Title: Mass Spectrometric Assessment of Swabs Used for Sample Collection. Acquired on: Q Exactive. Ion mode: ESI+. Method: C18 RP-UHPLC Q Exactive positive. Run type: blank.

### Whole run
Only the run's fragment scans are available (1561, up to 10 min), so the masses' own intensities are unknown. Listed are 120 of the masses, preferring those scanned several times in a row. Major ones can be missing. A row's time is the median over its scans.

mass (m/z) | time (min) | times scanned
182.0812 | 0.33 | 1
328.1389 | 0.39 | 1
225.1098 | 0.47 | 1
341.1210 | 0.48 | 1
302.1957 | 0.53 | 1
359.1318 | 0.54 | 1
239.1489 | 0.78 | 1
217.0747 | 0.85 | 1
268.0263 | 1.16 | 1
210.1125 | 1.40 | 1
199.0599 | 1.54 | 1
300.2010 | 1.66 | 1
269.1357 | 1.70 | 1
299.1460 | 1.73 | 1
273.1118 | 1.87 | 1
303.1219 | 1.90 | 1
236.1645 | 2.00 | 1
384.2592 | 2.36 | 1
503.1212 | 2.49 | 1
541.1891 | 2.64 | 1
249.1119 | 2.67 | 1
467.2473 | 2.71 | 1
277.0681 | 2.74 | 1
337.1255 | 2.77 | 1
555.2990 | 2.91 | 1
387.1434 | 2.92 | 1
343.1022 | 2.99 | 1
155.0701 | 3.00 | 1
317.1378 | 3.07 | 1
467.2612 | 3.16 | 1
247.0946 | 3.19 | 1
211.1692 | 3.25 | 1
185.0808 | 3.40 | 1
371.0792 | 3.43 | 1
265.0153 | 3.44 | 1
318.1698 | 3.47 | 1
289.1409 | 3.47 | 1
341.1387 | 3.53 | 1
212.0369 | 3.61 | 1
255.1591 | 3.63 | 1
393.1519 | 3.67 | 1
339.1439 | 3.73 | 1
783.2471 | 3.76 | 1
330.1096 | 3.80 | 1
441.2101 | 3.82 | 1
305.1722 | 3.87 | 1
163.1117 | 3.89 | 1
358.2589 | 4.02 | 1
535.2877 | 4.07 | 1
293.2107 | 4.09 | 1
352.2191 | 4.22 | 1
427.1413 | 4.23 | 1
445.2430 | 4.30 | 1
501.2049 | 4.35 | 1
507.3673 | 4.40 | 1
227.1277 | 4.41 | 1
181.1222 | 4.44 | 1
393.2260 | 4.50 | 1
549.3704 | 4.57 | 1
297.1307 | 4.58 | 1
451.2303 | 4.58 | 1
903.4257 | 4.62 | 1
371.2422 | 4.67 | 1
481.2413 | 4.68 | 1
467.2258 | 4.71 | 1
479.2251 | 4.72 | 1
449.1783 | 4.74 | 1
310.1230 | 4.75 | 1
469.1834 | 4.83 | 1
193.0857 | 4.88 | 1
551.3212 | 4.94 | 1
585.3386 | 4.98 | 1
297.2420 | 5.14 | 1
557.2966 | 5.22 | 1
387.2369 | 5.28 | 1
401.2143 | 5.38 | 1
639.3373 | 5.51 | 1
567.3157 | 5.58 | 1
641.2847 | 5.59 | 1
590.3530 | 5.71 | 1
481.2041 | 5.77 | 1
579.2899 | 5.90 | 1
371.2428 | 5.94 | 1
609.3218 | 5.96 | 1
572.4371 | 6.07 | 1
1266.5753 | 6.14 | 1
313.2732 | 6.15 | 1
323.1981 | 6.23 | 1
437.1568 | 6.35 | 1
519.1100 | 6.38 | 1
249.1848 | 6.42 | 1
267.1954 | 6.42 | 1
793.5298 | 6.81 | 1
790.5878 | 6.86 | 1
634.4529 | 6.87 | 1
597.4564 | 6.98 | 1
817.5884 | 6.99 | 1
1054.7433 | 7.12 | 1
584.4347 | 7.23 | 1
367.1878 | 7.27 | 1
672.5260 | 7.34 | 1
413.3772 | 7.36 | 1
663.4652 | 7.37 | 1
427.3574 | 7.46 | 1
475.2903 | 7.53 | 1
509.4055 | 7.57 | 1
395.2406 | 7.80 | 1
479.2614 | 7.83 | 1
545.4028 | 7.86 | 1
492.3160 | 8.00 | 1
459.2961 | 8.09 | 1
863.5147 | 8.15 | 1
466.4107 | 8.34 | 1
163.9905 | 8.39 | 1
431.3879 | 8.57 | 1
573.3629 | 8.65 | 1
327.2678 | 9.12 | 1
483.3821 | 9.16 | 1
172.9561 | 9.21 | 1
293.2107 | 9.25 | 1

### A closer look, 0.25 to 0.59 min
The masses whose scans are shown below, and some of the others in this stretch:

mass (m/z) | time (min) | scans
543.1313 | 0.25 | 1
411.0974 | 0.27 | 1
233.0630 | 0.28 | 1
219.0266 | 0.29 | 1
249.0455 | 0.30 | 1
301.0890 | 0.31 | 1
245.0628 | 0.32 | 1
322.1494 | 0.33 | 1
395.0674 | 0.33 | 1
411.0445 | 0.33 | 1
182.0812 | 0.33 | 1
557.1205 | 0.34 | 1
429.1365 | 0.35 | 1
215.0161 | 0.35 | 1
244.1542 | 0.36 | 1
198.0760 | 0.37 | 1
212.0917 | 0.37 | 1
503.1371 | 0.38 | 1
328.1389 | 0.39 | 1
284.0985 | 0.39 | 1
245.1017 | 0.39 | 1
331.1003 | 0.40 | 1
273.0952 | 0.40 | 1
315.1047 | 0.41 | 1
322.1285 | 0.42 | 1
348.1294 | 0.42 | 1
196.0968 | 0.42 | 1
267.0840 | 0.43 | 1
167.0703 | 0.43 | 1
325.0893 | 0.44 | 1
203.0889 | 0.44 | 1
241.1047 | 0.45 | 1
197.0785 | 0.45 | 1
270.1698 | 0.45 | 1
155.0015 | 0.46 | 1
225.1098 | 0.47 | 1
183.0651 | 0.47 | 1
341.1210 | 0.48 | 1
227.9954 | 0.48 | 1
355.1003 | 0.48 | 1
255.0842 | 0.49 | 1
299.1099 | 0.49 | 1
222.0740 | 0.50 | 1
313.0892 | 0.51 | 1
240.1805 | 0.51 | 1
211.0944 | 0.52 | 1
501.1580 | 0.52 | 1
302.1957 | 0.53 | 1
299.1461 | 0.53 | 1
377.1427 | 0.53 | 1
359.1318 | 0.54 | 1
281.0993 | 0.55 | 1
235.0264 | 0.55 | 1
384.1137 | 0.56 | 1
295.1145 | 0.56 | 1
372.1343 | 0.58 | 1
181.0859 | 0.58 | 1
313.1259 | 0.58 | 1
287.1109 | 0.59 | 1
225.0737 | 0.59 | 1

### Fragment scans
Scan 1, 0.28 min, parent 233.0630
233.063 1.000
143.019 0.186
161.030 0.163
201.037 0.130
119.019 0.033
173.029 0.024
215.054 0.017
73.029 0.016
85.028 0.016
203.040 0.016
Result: Likely formula C7H14O7 ([M+Na]+, ion C7H14NaO7+). Likely class: Organooxygen compounds.
Assigned peaks: 233.063 precursor; 201.037 C6H10NaO6+ loss of CH4O; 85.028 C4H5O2+; 73.029 C3H5O2+
Possible structures for C7H14O7 [M+Na]+ (probability): 1-methoxycyclohexane-1,2,3,4,5,6-hexol, COC1(O)C(O)C(O)C(O)C(O)C1O, p=7%; 2-(hydroxymethyl)-6-methylperoxyoxane-3,4,5-triol, COOC1OC(CO)C(O)C(O)C1O, p=5%; 6-(hydroxymethyl)-2-methoxyoxane-2,3,4,5-tetrol, COC1(O)OC(CO)C(O)C(O)C1O, p=4%; not listed, p=84%

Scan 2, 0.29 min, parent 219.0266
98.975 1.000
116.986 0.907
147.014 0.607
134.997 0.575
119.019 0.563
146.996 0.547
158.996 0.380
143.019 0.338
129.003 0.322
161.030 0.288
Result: Ion formula probably C9H8NaO5+. Another ion of the same compound would help confirm this. Much of the strong signal is not assigned to this ion.

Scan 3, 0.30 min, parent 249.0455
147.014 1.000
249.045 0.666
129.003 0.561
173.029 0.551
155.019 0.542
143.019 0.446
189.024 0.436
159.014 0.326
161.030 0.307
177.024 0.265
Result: Losses from the precursor: C2H4O2 to 189.024.

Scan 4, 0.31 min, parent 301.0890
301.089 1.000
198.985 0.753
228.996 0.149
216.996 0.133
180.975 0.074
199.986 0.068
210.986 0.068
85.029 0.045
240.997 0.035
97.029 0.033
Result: Small ions: 85.029 C4H5O2+. Tentative formulas, best first: C11H18NaO8+ 0.39.

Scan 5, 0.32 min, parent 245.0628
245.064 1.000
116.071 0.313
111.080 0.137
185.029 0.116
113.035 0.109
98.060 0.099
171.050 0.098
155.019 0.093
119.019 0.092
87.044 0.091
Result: Small ions: 113.035 C4H5N2O2+, 98.060 C5H8NO+, 87.044 C4H7O2+.

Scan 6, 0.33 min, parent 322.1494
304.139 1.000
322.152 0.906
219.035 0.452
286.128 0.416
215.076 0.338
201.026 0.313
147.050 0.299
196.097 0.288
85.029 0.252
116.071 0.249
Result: Losses from the precursor: H2O to 304.139, 2 H2O to 286.128. Small ions: 116.071 C5H10NO2+, 85.029 C4H5O2+.

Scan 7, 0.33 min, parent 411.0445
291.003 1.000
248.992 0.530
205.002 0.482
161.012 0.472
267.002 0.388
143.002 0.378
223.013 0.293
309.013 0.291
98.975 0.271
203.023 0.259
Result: Ion C10H21O13P2+; neutral C10H20O13P2, RDBE 2; structure open.
Assigned peaks: 309.013 C6H15O10P2+; 291.003 C6H13O9P2+; 267.002 C4H13O9P2+; 248.992 C4H11O8P2+; 223.013 C3H13O7P2+; 205.002 C3H11O6P2+; 203.023 C4H13O5P2+; 161.012 C2H11O4P2+; 143.002 C2H9O3P2+

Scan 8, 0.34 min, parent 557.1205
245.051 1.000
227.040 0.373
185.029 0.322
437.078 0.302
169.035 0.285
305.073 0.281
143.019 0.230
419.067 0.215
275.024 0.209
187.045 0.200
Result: No annotation.

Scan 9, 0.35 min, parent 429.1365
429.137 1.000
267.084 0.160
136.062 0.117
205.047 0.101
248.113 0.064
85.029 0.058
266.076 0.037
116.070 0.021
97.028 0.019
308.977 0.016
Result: [M+Na]+ of C17H26O11; a weak lead is COc1cc(C(O)C(O)CO)cc(OC)c1OC1OC(CO)C(O)C(O)C1O or something close to it.
Assigned peaks: 429.137 precursor; 267.084 C11H16NaO6+; 266.076 C11H15NaO6+•; 205.047 C9H10NaO4+; 97.028 C5H5O2+; 85.029 C4H5O2+

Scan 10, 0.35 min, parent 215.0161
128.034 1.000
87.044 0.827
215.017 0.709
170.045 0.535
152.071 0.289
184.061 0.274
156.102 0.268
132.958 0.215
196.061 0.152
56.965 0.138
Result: Ion formula probably C6H8NaO7+. This spectrum alone may not be enough to confirm it.

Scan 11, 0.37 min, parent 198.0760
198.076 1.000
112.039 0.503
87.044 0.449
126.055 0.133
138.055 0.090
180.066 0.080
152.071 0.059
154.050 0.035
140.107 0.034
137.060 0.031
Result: The ion is C9H12NO4+.
Assigned peaks: 198.076 precursor; 180.066 C9H10NO3+ loss of H2O; 154.050 C7H8NO3+ loss of C2H4O; 152.071 C8H10NO2+ loss of CH2O2; 138.055 C7H8NO2+ loss of C2H4O2; 137.060 C8H9O2+ loss of CH3NO2; 126.055 C6H8NO2+ loss of C3H4O2; 112.039 C5H6NO2+ loss of C4H6O2; 87.044 C4H7O2+

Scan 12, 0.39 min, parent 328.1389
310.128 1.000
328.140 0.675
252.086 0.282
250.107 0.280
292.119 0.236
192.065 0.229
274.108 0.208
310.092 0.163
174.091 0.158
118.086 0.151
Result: Likely formula C15H21NO7 ([M+H]+, ion C15H22NO7+).
Assigned peaks: 328.140 precursor; 310.128 C15H20NO6+ loss of H2O; 292.119 C15H18NO5+ loss of 2 H2O; 274.108 C15H16NO4+ loss of 3 H2O; 252.086 C12H14NO5+ loss of C3H8O2; 250.107 C13H16NO4+ loss of C2H6O3; 192.065 C10H10NO3+; 174.091 C11H12NO+; 118.086 C5H12NO2+

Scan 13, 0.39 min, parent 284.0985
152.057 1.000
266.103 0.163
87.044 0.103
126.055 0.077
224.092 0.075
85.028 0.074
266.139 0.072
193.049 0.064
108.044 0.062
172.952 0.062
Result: Likely formula C10H13N5O5 ([M+H]+, ion C10H14N5O5+).
Assigned peaks: 152.057 C5H6N5O+; 126.055 C6H8NO2+; 108.044 C6H6NO+; 87.044 C4H7O2+; 85.028 C4H5O2+
Possible structures for C10H13N5O5 [M+H]+ (probability): Crotonoside, Nc1nc(O)nc2c1ncn2C1OC(CO)C(O)C1O, p=10%; Guanosine, Nc1nc2c(ncn2C2OC(CO)C(O)C2O)c(=O)[nH]1, p=5%; not listed, p=85%

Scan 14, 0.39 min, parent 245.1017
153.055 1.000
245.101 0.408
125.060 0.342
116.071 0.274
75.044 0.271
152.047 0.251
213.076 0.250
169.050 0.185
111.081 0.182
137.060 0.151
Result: Likely formula C11H16O6 ([M+H]+, ion C11H17O6+).
Assigned peaks: 245.101 precursor; 213.076 C10H13O5+ loss of CH4O; 169.050 C8H9O4+ loss of C3H8O2; 153.055 C8H9O3+ loss of C3H8O3; 152.047 C8H8O3+•; 137.060 C8H9O2+; 125.060 C7H9O2+; 111.081 C7H11O+; 75.044 C3H7O2+

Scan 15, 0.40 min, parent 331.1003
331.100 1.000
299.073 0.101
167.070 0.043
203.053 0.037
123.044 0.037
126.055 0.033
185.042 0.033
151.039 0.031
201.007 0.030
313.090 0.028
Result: Losses from the precursor: H2O to 313.090, C6H10O4 to 185.042. Small ions: 126.055 C6H8NO2+, 123.044 C7H7O2+.

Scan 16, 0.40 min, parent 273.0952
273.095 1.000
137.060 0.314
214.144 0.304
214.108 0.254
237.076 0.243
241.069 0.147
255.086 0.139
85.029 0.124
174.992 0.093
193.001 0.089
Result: Losses from the precursor: CH4O to 241.069, 2 H2O to 237.076. Small ions: 85.029 C4H5O2+.

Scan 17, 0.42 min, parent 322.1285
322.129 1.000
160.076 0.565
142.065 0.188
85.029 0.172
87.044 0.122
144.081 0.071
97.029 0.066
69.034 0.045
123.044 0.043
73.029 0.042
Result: The ion is C16H20NO6+.
Assigned peaks: 322.129 precursor; 160.076 C10H10NO+; 144.081 C10H10N+; 142.065 C10H8N+; 123.044 C7H7O2+; 97.029 C5H5O2+; 87.044 C4H7O2+; 85.029 C4H5O2+; 73.029 C3H5O2+; 69.034 C4H5O+

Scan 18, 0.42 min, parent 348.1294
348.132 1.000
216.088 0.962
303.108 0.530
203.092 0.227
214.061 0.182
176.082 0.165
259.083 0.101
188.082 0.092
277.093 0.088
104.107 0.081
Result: [M+H]+ of C15H17N5O5; probably Kinetin Riboside, OCC1OC(n2cnc3c(NCc4ccco4)ncnc32)C(O)C1O or a near isomer.
Assigned peaks: 348.132 precursor; 303.108 C14H15N4O4+ loss of CH3NO; 277.093 C12H13N4O4+ loss of C3H5NO; 259.083 C12H11N4O3+ loss of C3H7NO2; 216.088 C10H10N5O+; 214.061 C11H8N3O2+; 188.082 C10H10N3O+; 176.082 C9H10N3O+
Possible structures for C15H17N5O5 [M+H]+ (probability): Kinetin Riboside, OCC1OC(n2cnc3c(NCc4ccco4)ncnc32)C(O)C1O, p=47%; CC#Cc1nc(N)c2c(C(N)=O)cn(C3OC(CO)C(O)C3O)c2n1, p=6%; not listed, p=47%

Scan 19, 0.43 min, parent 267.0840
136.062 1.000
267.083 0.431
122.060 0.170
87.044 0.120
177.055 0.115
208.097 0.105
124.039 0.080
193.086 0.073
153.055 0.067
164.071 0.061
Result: Comes out with scan 14, and together they fit one molecule, C11H16O6, as [M+H]+ there and [M+Na]+ here. That would make the ion C11H16NaO6+.

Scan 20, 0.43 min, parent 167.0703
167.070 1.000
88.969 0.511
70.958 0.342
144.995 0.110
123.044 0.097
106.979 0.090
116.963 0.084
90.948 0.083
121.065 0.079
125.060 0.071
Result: Ion formula probably C9H11O3+. A better scan would help confirm this.

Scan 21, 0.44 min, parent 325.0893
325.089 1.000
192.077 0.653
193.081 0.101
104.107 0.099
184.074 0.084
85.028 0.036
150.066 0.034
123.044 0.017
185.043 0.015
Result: Ion formula probably C13H18NaO8+. A better scan would help confirm this.

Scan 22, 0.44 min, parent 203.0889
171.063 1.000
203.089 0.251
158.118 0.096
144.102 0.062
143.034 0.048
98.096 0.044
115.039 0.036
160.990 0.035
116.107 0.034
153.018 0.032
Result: Likely formula C7H16O5 ([M+Na]+, ion C7H16NaO5+).
Assigned peaks: 203.089 precursor; 171.063 C6H12NaO4+ loss of CH4O
Possible structures for C7H16O5 [M+Na]+ (probability): COC(CC(O)C(O)CO)OC (in silico), p=7%; COC(OC)C(O)C(O)C(C)O (in silico), p=4%; not listed, p=89%

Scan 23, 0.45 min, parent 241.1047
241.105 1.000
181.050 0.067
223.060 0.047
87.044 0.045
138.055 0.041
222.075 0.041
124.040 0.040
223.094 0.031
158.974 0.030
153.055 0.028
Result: Losses from the precursor: H2O to 223.094. Small ions: 87.044 C4H7O2+.

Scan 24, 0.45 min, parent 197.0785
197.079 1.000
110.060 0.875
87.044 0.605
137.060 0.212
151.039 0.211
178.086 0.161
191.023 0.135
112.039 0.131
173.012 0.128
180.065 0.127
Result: The ion is C8H14NaO4+. Another ion of the same compound would help confirm this.

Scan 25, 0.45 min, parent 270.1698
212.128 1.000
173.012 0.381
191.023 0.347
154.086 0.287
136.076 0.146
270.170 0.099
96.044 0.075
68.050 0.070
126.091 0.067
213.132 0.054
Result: Small ions: 154.086 C8H12NO2+, 136.076 C8H10NO+, 126.091 C7H12NO+, 96.044 C5H6NO+, 68.050 C4H6N+.

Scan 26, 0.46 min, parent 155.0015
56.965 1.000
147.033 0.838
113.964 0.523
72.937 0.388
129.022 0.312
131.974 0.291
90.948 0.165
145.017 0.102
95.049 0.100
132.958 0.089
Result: Probably not a sample metabolite as such: calcium adduct ion, CaC5H7O3+.

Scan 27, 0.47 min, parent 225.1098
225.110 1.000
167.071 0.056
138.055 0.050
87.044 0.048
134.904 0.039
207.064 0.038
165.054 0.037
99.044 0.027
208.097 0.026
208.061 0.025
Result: Ion formula probably C10H18NaO4+. Another ion of the same compound would help confirm this.

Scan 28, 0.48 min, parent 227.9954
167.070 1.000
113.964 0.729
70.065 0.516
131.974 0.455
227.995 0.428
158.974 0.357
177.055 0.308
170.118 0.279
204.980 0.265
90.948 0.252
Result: Unassigned.

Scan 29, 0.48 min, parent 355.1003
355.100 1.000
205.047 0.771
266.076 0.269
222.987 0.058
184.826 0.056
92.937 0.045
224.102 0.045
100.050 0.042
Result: Likely formula C14H20O9 ([M+Na]+, ion C14H20NaO9+). Likely class: Organooxygen compounds. A better scan would help confirm this.
Assigned peaks: 355.100 precursor; 266.076 C11H15NaO6+•; 205.047 C9H10NaO4+
Possible structures for C14H20O9 [M+Na]+ (probability): Koaburaside, COc1cc(OC2OC(CO)C(O)C(O)C2O)cc(OC)c1O, p=9%; Leonuriside A, COc1cc(O)cc(OC)c1OC1OC(CO)C(O)C(O)C1O, p=5%; not listed, p=86%

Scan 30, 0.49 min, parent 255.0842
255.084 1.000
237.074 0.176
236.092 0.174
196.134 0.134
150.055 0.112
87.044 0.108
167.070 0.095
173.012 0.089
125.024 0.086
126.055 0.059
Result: Ion formula probably C10H16NaO6+. A better scan would help confirm this.

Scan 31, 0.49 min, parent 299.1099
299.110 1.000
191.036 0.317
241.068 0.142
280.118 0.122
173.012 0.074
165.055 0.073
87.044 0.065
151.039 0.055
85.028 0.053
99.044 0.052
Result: Ion formula probably C12H20NaO7+. Another ion of the same compound would help confirm this.

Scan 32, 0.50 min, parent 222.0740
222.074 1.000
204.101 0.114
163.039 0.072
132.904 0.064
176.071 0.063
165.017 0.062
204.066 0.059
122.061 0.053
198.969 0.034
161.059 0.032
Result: Ion formula probably C9H13NNaO4+. Another ion of the same compound would help confirm this.

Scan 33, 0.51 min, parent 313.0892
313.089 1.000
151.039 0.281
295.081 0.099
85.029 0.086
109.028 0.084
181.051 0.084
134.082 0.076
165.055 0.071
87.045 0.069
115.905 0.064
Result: Ion formula probably C12H18NaO8+. Another ion of the same compound would help confirm this.
Assigned peaks: 313.089 precursor; 181.051 C9H9O4+; 165.055 C9H9O3+; 151.039 C8H7O3+; 109.028 C6H5O2+; 87.045 C4H7O2+; 85.029 C4H5O2+

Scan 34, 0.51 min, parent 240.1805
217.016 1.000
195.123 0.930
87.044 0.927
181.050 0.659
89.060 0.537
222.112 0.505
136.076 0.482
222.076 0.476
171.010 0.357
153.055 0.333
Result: The ion is C10H26NO5+. A better scan would help confirm this.

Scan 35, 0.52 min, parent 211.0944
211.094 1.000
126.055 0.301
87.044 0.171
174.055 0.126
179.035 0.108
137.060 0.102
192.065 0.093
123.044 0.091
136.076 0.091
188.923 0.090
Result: Small ions: 136.076 C8H10NO+, 87.044 C4H7O2+.

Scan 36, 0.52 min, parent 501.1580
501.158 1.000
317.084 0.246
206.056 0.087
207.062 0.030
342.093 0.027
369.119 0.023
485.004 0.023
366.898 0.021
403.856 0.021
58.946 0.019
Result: Likely formula C20H30O13 ([M+Na]+, ion C20H30NaO13+). Likely class: Organooxygen compounds.
Assigned peaks: 501.158 precursor; 369.119 C17H21O9+; 317.084 C11H18NaO9+; 206.056 C9H11NaO4+•

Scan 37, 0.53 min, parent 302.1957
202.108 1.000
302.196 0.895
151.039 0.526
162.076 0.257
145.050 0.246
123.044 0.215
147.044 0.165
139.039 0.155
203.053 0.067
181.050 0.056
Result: Ion formula probably C15H28NO5+.
Assigned peaks: 302.196 precursor; 202.108 C9H16NO4+; 162.076 C6H12NO4+; 151.039 C8H7O3+; 147.044 C9H7O2+; 145.050 C6H9O4+; 139.039 C7H7O3+; 123.044 C7H7O2+
Possible structures for C15H27NO5 [M+H]+ (probability): CC1(C)CC(O)CC(C)(C)N1CCOC(=O)CCC(=O)O, p=22%; CC1(C)CC(O)CC(C)(C)N1CCOC(=O)CCOC=O, p=8%; not listed, p=70%

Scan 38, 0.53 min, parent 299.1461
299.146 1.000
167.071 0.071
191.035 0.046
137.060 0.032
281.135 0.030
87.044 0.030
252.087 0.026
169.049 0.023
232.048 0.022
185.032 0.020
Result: Ion formula probably C13H24NaO6+. Possibly formed in the source.

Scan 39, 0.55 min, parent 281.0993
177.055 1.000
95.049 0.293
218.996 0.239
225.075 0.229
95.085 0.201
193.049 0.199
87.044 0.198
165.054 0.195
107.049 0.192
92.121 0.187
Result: Ion formula probably C12H18NaO6+.
Assigned peaks: 193.049 C10H9O4+; 177.055 C10H9O3+; 107.049 C7H7O+; 95.085 C7H11+; 95.049 C6H7O+; 87.044 C4H7O2+

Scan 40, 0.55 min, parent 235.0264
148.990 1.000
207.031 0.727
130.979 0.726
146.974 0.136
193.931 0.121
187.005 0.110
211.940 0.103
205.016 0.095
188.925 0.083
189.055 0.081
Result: Probably not a sample metabolite as such: iron adduct ion, FeC7H15O5+.

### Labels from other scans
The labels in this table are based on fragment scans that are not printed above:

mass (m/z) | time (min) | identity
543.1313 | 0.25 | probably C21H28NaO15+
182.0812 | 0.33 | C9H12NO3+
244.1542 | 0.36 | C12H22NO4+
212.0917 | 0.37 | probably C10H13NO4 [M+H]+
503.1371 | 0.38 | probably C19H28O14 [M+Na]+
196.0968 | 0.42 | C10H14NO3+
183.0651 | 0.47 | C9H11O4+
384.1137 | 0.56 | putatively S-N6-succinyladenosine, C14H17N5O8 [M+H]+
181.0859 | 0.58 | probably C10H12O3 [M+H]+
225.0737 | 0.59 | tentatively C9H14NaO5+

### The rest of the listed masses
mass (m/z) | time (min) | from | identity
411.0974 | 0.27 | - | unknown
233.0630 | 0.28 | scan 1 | probably C7H14O7 [M+Na]+
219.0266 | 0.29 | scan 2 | tentatively C9H8NaO5+ (the spectrum may be mixed)
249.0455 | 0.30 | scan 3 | unknown
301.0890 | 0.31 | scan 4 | unknown
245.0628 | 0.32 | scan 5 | unknown
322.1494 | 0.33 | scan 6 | unknown
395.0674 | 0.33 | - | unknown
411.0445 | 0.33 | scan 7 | C10H21O13P2+
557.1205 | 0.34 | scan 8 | unknown
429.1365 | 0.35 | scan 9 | tentatively COc1cc(C(O)C(O)CO)cc(OC)c1OC1OC(CO)C(O)C(O)C1O or an isomer, C17H26O11 [M+Na]+
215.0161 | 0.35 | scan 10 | tentatively C6H8NaO7+
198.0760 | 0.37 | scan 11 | C9H12NO4+
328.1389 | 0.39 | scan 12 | probably C15H21NO7 [M+H]+
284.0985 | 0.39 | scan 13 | probably C10H13N5O5 [M+H]+
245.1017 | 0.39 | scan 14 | probably C11H16O6 [M+H]+
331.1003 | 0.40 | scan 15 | unknown
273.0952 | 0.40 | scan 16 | unknown
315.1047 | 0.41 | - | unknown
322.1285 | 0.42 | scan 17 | C16H20NO6+
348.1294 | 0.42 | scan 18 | likely Kinetin Riboside or an isomer, C15H17N5O5 [M+H]+
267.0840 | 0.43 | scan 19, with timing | probably [M+Na]+ of the molecule that gives 245.1017 (C11H16O6)
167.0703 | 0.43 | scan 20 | tentatively C9H11O3+
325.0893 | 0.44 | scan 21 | tentatively C13H18NaO8+
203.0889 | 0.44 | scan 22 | probably C7H16O5 [M+Na]+
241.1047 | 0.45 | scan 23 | unknown
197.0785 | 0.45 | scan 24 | probably C8H14NaO4+
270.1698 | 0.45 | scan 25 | unknown
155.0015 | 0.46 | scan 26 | probably a calcium adduct ion
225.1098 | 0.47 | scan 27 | tentatively C10H18NaO4+
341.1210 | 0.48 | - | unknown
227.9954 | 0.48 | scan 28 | unknown
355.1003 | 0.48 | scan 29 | probably C14H20O9 [M+Na]+
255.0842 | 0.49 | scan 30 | tentatively C10H16NaO6+
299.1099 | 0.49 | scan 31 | tentatively C12H20NaO7+
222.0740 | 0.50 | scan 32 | tentatively C9H13NNaO4+
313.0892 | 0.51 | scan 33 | tentatively C12H18NaO8+
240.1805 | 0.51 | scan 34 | probably C10H26NO5+
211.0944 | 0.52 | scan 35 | unknown
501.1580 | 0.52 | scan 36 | probably C20H30O13 [M+Na]+
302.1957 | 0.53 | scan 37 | tentatively C15H28NO5+
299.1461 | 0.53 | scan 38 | tentatively C13H24NaO6+
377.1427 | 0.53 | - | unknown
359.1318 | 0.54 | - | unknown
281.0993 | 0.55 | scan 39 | tentatively C12H18NaO6+
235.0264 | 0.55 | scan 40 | probably an iron adduct ion
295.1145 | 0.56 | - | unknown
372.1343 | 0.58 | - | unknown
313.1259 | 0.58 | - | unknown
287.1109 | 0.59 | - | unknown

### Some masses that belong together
- At 0.39 min, 2 masses probably come from one molecule, C11H16O6: 245.1017 [M+H]+ and 267.0840 [M+Na]+.